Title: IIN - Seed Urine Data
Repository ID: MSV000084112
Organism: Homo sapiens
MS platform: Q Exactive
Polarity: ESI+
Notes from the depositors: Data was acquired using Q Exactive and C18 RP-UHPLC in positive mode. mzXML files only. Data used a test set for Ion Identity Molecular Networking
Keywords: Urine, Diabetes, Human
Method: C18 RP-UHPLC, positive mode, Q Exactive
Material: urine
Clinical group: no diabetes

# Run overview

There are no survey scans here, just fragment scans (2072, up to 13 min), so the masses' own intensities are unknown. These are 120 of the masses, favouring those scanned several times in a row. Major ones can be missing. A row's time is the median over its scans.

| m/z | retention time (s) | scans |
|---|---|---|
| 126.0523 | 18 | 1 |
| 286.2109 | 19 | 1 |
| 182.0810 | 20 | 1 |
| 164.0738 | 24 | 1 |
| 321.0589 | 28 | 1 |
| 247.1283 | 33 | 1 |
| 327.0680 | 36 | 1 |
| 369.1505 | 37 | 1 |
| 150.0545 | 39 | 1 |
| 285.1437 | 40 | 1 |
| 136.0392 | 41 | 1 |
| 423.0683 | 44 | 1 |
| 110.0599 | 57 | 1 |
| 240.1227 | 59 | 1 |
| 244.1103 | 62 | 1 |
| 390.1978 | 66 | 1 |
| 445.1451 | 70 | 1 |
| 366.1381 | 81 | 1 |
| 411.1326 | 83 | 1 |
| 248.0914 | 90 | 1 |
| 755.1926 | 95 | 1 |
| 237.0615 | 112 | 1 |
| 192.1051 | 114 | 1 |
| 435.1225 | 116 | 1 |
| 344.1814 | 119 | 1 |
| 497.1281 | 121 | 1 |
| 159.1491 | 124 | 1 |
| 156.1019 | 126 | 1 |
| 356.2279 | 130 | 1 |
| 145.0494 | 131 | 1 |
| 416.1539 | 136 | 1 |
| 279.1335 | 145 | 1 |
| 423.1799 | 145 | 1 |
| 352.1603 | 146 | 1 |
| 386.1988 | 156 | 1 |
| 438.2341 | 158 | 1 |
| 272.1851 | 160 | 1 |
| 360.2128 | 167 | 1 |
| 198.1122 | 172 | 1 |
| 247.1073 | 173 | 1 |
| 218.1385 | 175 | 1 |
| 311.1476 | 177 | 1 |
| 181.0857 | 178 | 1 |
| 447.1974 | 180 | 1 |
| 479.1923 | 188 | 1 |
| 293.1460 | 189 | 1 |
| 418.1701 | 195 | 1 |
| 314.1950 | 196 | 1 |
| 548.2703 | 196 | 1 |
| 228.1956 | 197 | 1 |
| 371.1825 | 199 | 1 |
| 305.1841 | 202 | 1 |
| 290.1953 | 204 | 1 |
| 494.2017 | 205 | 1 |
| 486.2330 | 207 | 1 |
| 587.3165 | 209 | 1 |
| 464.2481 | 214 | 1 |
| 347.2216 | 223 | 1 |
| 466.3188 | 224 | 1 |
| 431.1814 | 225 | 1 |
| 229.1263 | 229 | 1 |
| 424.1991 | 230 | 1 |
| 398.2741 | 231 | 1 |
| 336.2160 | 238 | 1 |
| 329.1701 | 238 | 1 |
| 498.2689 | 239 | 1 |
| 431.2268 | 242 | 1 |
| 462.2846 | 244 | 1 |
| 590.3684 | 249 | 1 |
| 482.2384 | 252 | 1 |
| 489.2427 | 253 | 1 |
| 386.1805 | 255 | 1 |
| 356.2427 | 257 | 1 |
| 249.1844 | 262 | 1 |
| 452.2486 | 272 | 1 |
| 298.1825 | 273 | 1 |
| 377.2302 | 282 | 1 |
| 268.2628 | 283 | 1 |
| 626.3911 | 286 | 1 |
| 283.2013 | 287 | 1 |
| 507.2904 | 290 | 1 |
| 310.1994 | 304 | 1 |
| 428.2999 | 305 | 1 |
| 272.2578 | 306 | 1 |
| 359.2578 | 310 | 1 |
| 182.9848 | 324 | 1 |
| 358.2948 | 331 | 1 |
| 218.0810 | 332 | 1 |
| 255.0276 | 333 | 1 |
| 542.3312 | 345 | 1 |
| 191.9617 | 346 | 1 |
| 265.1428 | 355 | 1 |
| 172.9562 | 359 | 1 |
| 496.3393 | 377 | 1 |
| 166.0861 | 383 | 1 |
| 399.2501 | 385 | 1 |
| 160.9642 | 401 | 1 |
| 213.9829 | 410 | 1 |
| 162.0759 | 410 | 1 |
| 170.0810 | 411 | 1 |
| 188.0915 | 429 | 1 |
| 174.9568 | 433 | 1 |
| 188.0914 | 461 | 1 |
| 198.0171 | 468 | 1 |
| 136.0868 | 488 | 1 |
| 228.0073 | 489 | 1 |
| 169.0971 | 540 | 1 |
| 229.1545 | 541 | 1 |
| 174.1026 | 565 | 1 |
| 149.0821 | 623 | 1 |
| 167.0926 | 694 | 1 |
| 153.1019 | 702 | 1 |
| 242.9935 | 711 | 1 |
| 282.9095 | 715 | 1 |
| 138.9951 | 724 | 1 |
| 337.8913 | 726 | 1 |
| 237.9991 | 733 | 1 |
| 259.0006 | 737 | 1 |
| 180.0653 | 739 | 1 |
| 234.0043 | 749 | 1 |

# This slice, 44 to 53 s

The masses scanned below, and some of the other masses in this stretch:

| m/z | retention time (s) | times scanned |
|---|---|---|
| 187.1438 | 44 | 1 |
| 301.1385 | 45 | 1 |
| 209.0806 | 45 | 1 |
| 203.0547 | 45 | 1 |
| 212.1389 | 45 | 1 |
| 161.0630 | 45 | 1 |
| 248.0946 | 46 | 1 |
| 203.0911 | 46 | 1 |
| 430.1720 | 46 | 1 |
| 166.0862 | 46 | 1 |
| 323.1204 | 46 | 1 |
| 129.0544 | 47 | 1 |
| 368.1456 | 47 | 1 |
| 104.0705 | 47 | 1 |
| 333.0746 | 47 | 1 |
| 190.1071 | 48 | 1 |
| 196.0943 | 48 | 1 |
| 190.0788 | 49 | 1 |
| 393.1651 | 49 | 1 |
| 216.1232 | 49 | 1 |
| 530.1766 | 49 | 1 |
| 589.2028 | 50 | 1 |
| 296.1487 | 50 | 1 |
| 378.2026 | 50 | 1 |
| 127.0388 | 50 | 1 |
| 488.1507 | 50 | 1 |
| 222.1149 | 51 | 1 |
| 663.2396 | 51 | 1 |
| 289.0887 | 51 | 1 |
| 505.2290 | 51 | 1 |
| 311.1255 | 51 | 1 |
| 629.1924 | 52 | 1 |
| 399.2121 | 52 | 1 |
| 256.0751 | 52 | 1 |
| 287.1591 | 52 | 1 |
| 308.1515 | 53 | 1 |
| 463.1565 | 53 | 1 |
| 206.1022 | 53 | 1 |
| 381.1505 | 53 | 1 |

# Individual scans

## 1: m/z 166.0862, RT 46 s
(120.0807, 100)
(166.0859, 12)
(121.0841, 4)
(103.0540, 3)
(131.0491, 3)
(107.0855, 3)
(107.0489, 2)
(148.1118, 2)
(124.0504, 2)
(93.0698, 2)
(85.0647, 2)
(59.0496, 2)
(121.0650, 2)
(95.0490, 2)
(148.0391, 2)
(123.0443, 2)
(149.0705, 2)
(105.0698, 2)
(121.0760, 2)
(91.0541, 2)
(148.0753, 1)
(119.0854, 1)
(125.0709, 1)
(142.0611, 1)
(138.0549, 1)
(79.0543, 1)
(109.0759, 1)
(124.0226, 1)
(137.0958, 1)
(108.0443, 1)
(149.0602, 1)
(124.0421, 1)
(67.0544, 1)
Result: Composition C9H12NO2+; not identified further. Likely class: Carboxylic acids and derivatives.
Peaks: 120.0807: C8H10N+ loss of CH2O2 | 166.0859: precursor

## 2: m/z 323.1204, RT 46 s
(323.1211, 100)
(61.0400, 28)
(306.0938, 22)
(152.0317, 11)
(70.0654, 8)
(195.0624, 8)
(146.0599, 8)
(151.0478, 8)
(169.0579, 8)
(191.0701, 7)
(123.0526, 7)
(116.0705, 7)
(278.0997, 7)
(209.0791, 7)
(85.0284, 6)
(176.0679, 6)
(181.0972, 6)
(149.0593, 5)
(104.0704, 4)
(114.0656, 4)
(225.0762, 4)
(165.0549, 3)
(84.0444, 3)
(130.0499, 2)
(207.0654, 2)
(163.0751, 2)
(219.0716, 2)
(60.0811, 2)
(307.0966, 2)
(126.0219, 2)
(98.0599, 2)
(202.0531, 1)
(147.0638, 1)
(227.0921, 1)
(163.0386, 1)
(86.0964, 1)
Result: C13H20N2NaO6+; most likely C13H20N2O6 as [M+Na]+. No structure assigned. Likely class: Carboxylic acids and derivatives.
Peaks: 60.0811: C3H10N+ | 70.0654: C4H8N+ | 84.0444: C4H6NO+ | 85.0284: C4H5O2+ | 98.0599: C5H8NO+ | 104.0704: C4H10NO2+ | 116.0705: C5H10NO2+ | 123.0526: C4H8N2NaO+ | 130.0499: C5H8NO3+ | 146.0599: C9H8NO+ | 149.0593: C9H9O2+ | 151.0478: C5H8N2NaO2+ | 152.0317: C5H7NNaO3+ | 163.0751: C10H11O2+ | 165.0549: C9H9O3+ | 169.0579: C5H10N2NaO3+ | 176.0679: C8H11NNaO2+ | 181.0972: C9H13N2O2+ | 191.0701: C11H11O3+ | 195.0624: C8H12NaO4+ | 207.0654: C11H11O4+ | 209.0791: C9H14NaO4+ | 225.0762: C11H13O5+ loss of C2H7N2NaO | 278.0997: C12H17NNaO5+ loss of CH3NO | 306.0938: C13H17NNaO6+ loss of NH3 | 323.1211: precursor

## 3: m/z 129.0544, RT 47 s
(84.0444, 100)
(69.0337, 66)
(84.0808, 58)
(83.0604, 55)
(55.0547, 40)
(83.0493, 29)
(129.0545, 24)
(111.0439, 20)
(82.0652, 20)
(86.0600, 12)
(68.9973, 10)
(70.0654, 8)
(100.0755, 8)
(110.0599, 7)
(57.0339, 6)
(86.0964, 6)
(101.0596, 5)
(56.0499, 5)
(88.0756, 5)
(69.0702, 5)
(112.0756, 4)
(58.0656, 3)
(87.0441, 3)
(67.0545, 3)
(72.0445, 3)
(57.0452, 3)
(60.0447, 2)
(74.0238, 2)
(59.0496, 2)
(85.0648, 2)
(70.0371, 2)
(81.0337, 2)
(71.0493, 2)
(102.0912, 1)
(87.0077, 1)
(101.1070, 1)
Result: Mass differences fit H2O to 111.0439, CH2O2 to 83.0493, C2H4O2 to 69.0337, C2H2O3 to 55.0547. By mass alone: 111.0439 C6H7O2+, 101.0596 C5H9O2+, 84.0444 C4H6NO+, 83.0604 C4H7N2+, 83.0493 C5H7O+, 69.0337 C4H5O+, 57.0339 C3H5O+, 55.0547 C4H7+. Commonly read as 84.0444 (glutamate or glutamine fragment), though other structures fit. No confident formula. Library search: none.

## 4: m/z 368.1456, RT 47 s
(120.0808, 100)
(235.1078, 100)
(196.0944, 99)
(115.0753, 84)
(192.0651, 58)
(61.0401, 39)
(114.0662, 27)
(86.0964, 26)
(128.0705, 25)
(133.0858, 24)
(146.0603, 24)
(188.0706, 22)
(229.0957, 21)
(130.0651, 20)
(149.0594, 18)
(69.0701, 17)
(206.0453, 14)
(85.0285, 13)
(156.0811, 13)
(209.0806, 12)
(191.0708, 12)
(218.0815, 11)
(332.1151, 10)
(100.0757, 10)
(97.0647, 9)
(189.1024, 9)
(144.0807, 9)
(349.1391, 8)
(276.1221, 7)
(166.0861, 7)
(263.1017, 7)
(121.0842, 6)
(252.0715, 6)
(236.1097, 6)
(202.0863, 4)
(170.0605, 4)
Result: C16H22N3O7+; most likely C16H21N3O7 as [M+H]+. No structure assigned.
Candidates for C16H21N3O7 [M+H]+, with the chance of each: Asp-Phe-Ser, NC(CC(=O)O)C(=O)NC(Cc1ccccc1)C(=O)NC(CO)C(=O)O 0.49 | Phe-Asp-Ser, NC(Cc1ccccc1)C(=O)NC(CC(=O)O)C(=O)NC(CO)C(=O)O 0.04 | not listed 0.47
Peaks: 69.0701: C5H9+ | 85.0285: C4H5O2+ | 86.0964: C5H12N+ | 97.0647: C6H9O+ | 100.0757: C5H10NO+ | 114.0662: C4H8N3O+ | 115.0753: C6H11O2+ | 120.0808: C8H10N+ | 128.0705: C6H10NO2+ | 130.0651: C9H8N+ | 133.0858: C6H13O3+ | 144.0807: C10H10N+ | 146.0603: C9H8NO+ | 149.0594: C9H9O2+ | 156.0811: C11H10N+ | 166.0861: C9H12NO2+ | 188.0706: C11H10NO2+ | 189.1024: C11H13N2O+ | 191.0708: C11H11O3+ | 192.0651: C10H10NO3+ | 202.0863: C12H12NO2+ | 206.0453: C10H8NO4+ | 209.0806: C11H13O4+ | 218.0815: C12H12NO3+ | 235.1078: C12H15N2O3+ | 263.1017: C13H15N2O4+ | 276.1221: C15H18NO4+ loss of CH4N2O3

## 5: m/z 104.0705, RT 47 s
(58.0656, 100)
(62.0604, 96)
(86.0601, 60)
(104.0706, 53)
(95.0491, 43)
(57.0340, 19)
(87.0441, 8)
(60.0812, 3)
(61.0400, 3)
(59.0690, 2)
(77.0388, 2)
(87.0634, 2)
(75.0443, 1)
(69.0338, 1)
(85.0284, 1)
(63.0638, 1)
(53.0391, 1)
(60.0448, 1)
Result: Composition C4H10NO2+; not identified further.
Peaks: 57.0340: C3H5O+ loss of CH5NO | 58.0656: C3H8N+ loss of CH2O2 | 62.0604: C2H8NO+ loss of C2H2O | 86.0601: C4H8NO+ loss of H2O | 87.0441: C4H7O2+ loss of NH3 | 104.0706: precursor

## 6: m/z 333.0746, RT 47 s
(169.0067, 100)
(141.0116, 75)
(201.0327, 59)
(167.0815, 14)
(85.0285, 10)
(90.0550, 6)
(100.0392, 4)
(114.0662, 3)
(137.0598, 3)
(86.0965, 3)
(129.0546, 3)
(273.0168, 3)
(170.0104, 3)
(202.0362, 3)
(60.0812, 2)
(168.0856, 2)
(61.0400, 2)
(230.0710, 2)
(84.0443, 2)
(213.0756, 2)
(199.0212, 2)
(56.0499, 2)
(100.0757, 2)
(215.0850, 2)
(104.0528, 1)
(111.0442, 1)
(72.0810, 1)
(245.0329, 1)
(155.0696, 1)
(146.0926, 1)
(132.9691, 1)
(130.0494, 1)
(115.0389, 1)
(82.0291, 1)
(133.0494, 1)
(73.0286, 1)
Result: Likely COC(=O)Cc1cn(C2OC(CO)C(O)C2O)c(=S)[nH]c1=O (C12H16N2O7S, [M+H]+). Likely class: Pyrimidine nucleosides.
Candidates, with the chance of each: COC(=O)Cc1cn(C2OC(CO)C(O)C2O)c(=S)[nH]c1=O as [M+H]+ 0.73 | COC(=O)CSc1[nH]c(=O)cc[n+]1C1OC(CO)C(O)C1O as [M+H]+ 0.04 | not listed 0.23
Peaks: 85.0285: C4H5O2+ | 90.0550: C3H8NO2+ | 100.0392: C4H6NO2+ | 141.0116: C5H5N2OS+ | 167.0815: C8H11N2O2+ | 169.0067: C6H5N2O2S+ | 201.0327: C7H9N2O3S+

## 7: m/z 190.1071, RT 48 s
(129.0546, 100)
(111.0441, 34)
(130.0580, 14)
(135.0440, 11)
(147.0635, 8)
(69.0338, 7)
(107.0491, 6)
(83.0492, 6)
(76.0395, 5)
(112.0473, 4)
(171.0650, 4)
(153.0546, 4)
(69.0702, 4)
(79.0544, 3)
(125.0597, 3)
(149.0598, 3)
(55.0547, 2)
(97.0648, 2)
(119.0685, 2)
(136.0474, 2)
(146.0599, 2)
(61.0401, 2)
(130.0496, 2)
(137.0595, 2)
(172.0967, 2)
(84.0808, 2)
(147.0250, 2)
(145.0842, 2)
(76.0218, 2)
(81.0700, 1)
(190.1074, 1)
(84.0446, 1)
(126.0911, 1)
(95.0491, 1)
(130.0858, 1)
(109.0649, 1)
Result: Composition C8H16NO4+; not identified further.
Peaks: 69.0338: C4H5O+ | 76.0395: C2H6NO2+ | 83.0492: C5H7O+ | 107.0491: C7H7O+ | 111.0441: C6H7O2+ | 129.0546: C6H9O3+ loss of C2H7NO | 190.1074: precursor

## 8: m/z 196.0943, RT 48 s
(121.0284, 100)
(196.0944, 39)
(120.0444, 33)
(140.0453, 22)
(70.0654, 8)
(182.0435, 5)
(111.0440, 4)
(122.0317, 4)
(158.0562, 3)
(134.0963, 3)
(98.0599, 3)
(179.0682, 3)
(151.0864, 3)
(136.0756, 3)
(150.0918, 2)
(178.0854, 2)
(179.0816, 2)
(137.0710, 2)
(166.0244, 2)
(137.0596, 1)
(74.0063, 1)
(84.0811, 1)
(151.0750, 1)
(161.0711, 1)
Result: By mass alone: 140.0453 C5H6N3O2+, 70.0654 C4H8N+. No confident formula. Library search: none.

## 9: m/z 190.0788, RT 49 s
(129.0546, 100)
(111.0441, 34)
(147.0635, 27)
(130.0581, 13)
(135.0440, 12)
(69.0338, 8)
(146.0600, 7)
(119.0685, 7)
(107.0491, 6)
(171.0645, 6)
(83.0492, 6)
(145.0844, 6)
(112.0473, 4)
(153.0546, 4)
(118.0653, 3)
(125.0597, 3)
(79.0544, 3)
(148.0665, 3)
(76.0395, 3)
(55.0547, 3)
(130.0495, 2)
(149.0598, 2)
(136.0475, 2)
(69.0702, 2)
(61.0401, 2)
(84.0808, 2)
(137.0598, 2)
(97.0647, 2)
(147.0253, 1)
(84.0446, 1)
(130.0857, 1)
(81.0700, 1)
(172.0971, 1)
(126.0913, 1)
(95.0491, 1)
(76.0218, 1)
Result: Composition C8H13O5+; not identified further. The selected precursor is its M+1 isotope peak.

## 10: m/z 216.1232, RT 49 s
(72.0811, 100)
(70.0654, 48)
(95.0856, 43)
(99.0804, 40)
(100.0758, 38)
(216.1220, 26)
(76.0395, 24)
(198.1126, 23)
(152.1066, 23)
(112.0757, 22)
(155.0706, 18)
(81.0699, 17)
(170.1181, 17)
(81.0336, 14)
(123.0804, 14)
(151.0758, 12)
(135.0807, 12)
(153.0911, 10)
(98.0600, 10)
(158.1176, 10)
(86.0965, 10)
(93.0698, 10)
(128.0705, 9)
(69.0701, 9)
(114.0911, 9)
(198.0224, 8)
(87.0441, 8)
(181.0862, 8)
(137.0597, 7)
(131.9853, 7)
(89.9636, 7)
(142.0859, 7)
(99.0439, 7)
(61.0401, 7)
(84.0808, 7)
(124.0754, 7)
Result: C10H18NO4+; most likely C10H17NO4 as [M+H]+. No structure assigned. Likely class: Carboxylic acids and derivatives.
Peaks: 69.0701: C5H9+ | 70.0654: C4H8N+ | 72.0811: C4H10N+ | 76.0395: C2H6NO2+ | 81.0336: C5H5O+ | 81.0699: C6H9+ | 84.0808: C5H10N+ | 86.0965: C5H12N+ | 87.0441: C4H7O2+ | 93.0698: C7H9+ | 95.0856: C7H11+ | 98.0600: C5H8NO+ | 99.0439: C5H7O2+ | 99.0804: C6H11O+ | 100.0758: C5H10NO+ | 112.0757: C6H10NO+ | 114.0911: C6H12NO+ | 123.0804: C8H11O+ loss of C2H7NO3 | 124.0754: C7H10NO+ loss of C3H8O3 | 128.0705: C6H10NO2+ loss of C4H8O2 | 135.0807: C9H11O+ | 137.0597: C8H9O2+ | 142.0859: C7H12NO2+ loss of C3H6O2 | 151.0758: C9H11O2+ | 152.1066: C9H14NO+ loss of CH2O2 + H2O | 153.0911: C9H13O2+ loss of CH5NO2 | 155.0706: C8H11O3+ loss of C2H7NO | 158.1176: C8H16NO2+ loss of C2H2O2 | 170.1181: C9H16NO2+ loss of CH2O2 | 181.0862: C10H13O3+ loss of H2O + NH3 | 198.1126: C10H16NO3+ loss of H2O | 216.1220: precursor

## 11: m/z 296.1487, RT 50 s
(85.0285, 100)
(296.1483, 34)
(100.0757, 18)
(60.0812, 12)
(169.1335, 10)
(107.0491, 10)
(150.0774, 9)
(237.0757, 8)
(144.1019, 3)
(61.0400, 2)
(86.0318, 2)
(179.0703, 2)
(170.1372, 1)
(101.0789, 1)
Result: C15H22NO5+; most likely C15H21NO5 as [M+H]+. No structure assigned.
Candidates for C15H21NO5 [M+H]+, with the chance of each: 4-hydroxyphenylacetoylcarnitine, C[N+](C)(C)CC(CC(=O)[O-])OC(=O)Cc1ccc(O)cc1 0.26 | not listed 0.74
Peaks: 60.0812: C3H10N+ | 85.0285: C4H5O2+ | 100.0757: C5H10NO+ | 107.0491: C7H7O+ | 237.0757: C12H13O5+ loss of C3H9N | 296.1483: precursor

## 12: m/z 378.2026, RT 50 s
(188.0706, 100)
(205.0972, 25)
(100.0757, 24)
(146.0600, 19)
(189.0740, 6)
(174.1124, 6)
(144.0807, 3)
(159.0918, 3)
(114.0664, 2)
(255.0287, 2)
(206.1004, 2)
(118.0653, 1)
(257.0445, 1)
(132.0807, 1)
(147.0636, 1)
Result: By mass alone: 174.1124 C8H16NO3+, 100.0757 C5H10NO+. Tentative formulas, best first: C19H28N3O5+ 0.34. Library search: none.

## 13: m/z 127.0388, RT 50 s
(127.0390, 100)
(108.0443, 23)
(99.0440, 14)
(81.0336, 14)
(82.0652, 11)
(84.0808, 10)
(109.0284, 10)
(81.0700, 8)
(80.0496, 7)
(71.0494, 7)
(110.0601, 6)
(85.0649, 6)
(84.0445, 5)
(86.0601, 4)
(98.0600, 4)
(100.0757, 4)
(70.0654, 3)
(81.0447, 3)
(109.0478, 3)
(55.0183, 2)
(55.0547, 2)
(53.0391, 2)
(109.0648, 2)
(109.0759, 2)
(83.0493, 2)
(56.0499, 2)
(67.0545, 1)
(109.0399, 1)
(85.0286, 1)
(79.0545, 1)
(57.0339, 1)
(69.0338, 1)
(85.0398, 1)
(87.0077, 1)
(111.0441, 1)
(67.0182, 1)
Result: Mass differences fit H2O to 109.0284, CO to 99.0440, CH2O2 to 81.0336. By mass alone: 109.0284 C6H5O2+, 99.0440 C5H7O2+, 85.0286 C4H5O2+, 83.0493 C5H7O+, 81.0447 C4H5N2+, 81.0336 C5H5O+, 79.0545 C6H7+, 71.0494 C4H7O+, 69.0338 C4H5O+, 67.0545 C5H7+, 57.0339 C3H5O+, 55.0547 C4H7+, 55.0183 C3H3O+, 53.0391 C4H5+. No confident formula. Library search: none.

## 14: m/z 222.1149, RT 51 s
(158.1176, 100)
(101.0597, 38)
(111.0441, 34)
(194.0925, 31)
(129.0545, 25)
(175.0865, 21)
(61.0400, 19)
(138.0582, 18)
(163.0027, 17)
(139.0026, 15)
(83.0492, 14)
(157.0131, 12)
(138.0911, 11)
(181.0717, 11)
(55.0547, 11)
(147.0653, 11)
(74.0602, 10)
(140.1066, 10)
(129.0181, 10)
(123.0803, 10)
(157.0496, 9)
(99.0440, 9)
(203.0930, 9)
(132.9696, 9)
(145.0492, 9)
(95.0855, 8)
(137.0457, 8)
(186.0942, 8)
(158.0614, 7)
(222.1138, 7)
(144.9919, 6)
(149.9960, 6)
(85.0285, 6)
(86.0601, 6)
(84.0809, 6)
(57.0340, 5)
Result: By mass alone: 158.1176 C8H16NO2+, 101.0597 C5H9O2+, 86.0601 C4H8NO+, 84.0809 C5H10N+, 74.0602 C3H8NO+, 57.0340 C3H5O+, 55.0547 C4H7+. Tentative formulas, best first: C9H20NO3S+ 0.35. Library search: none.

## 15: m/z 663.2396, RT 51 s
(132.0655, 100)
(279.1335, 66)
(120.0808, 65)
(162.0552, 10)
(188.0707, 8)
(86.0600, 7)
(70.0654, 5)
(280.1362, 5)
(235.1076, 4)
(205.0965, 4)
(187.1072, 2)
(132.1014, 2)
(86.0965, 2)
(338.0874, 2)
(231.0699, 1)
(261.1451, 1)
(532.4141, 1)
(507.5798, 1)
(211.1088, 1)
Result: By mass alone: 132.0655 C5H10NO3+, 120.0808 C8H10N+, 86.0600 C4H8NO+, 70.0654 C4H8N+. Commonly read as 120.0808 (phenylalanine immonium), though other structures fit. Tentative formulas, best first: C31H39N2O14+ 0.12. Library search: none.

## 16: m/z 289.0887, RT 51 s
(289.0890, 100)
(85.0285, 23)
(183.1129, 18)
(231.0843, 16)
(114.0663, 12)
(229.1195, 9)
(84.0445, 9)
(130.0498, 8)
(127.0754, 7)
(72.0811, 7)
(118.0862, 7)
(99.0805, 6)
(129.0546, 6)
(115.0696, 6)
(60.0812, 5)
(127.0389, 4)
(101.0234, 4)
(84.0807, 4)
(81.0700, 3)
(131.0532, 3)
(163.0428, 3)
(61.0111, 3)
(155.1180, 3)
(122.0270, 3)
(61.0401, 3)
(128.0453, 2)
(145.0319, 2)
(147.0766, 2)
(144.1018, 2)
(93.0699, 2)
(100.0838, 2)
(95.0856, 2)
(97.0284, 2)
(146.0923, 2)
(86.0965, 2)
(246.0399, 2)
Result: By mass alone: 129.0546 C6H9O3+, 127.0754 C7H11O2+, 127.0389 C6H7O3+, 101.0234 C4H5O3+, 99.0805 C6H11O+, 97.0284 C5H5O2+, 95.0856 C7H11+, 93.0699 C7H9+, 86.0965 C5H12N+, 85.0285 C4H5O2+, 84.0807 C5H10N+, 84.0445 C4H6NO+, 81.0700 C6H9+, 72.0811 C4H10N+, 60.0812 C3H10N+. Commonly read as 85.0285 (the acylcarnitine marker), 84.0807 (lysine or pipecolate immonium), 84.0445 (glutamate or glutamine fragment), though other structures fit. No confident formula. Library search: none.

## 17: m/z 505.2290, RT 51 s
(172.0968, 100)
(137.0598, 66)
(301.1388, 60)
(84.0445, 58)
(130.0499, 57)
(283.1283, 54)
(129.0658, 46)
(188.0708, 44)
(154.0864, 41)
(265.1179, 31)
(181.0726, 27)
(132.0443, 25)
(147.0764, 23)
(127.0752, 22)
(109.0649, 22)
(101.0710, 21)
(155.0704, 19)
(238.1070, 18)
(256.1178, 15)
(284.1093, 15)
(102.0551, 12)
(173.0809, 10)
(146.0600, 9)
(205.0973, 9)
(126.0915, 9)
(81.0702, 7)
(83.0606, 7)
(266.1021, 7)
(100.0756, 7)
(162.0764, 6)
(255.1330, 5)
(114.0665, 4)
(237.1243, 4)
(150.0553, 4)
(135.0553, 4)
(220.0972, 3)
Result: C24H33N4O8+; most likely C24H32N4O8 as [M+H]+. No structure assigned. Likely class: Carboxylic acids and derivatives.
Peaks: 81.0702: C6H9+ | 83.0606: C4H7N2+ | 84.0445: C4H6NO+ | 100.0756: C5H10NO+ | 101.0710: C4H9N2O+ | 102.0551: C4H8NO2+ | 109.0649: C7H9O+ | 126.0915: C7H12NO+ | 127.0752: C7H11O2+ | 129.0658: C5H9N2O2+ | 130.0499: C5H8NO3+ | 132.0443: C8H6NO+ | 137.0598: C8H9O2+ | 146.0600: C9H8NO+ | 147.0764: C5H11N2O3+ | 154.0864: C8H12NO2+ | 155.0704: C8H11O3+ | 162.0764: C6H12NO4+ | 172.0968: C8H14NO3+ | 173.0809: C8H13O4+ | 181.0726: C7H9N4O2+ | 188.0708: C11H10NO2+ | 205.0973: C11H13N2O2+ | 238.1070: C12H16NO4+ | 255.1330: C12H19N2O4+ | 256.1178: C12H18NO5+ | 265.1179: C13H17N2O4+ | 266.1021: C13H16NO5+ | 283.1283: C13H19N2O5+ | 284.1093: C8H18N3O8+ | 301.1388: C13H21N2O6+

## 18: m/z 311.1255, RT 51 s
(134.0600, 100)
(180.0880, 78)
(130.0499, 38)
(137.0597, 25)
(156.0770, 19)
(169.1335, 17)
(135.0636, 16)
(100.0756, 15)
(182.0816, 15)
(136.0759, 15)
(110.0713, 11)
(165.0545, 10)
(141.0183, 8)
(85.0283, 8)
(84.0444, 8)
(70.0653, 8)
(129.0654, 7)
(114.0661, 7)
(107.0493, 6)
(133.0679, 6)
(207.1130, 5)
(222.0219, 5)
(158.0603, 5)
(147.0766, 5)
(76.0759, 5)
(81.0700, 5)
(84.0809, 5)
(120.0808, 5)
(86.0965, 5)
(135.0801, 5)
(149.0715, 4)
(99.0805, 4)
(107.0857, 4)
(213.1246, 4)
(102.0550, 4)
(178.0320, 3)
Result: By mass alone: 169.1335 C9H17N2O+, 147.0766 C5H11N2O3+, 136.0759 C8H10NO+, 130.0499 C5H8NO3+, 129.0654 C5H9N2O2+, 114.0661 C4H8N3O+, 110.0713 C5H8N3+, 107.0493 C7H7O+, 100.0756 C5H10NO+, 85.0283 C4H5O2+, 84.0444 C4H6NO+, 81.0700 C6H9+, 76.0759 C3H10NO+, 70.0653 C4H8N+. No confident formula. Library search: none.

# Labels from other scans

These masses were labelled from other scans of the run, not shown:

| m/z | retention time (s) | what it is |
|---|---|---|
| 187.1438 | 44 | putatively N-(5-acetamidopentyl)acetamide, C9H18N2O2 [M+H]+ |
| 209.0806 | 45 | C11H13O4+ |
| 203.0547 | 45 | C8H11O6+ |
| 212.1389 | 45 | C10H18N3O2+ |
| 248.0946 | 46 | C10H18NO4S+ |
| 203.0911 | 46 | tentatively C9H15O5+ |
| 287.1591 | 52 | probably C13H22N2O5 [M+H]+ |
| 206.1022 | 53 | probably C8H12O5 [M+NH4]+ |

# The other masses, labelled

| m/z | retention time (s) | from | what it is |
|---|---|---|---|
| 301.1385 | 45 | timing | probably [M+H]+ of the molecule that gives 323.1204 (C13H20N2O6) |
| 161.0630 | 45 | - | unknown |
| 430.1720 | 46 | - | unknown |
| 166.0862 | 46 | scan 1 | C9H12NO2+ |
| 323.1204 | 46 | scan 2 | probably C13H20N2O6 [M+Na]+ |
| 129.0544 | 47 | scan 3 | unknown |
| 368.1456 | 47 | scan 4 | probably C16H21N3O7 [M+H]+ |
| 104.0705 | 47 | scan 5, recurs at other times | C4H10NO2+ (perhaps background, or a peak's tail) |
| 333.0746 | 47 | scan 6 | likely COC(=O)Cc1cn(C2OC(CO)C(O)C2O)c(=S)[nH]c1=O, C12H16N2O7S [M+H]+ |
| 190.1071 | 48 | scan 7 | C8H16NO4+ |
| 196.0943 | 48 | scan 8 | unknown |
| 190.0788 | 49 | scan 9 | perhaps an isotope peak of C8H13O5+ |
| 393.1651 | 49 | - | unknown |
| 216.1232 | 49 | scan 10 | probably C10H17NO4 [M+H]+ |
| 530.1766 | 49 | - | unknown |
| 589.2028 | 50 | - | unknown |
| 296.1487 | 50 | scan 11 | probably C15H21NO5 [M+H]+ |
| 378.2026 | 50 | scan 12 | unknown |
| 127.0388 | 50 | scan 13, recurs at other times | unknown (perhaps background, or a peak's tail) |
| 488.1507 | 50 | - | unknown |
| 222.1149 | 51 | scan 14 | unknown |
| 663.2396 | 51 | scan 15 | unknown |
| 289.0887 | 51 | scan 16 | unknown |
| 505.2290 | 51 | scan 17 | probably C24H32N4O8 [M+H]+ |
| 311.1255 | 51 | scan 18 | unknown |
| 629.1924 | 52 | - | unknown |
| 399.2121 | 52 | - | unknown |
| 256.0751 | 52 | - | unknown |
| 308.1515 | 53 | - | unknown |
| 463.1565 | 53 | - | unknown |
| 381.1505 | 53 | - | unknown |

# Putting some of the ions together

- At 46 s, 2 masses probably come from one molecule, C13H20N2O6: 323.1204 [M+Na]+ and 301.1385 [M+H]+.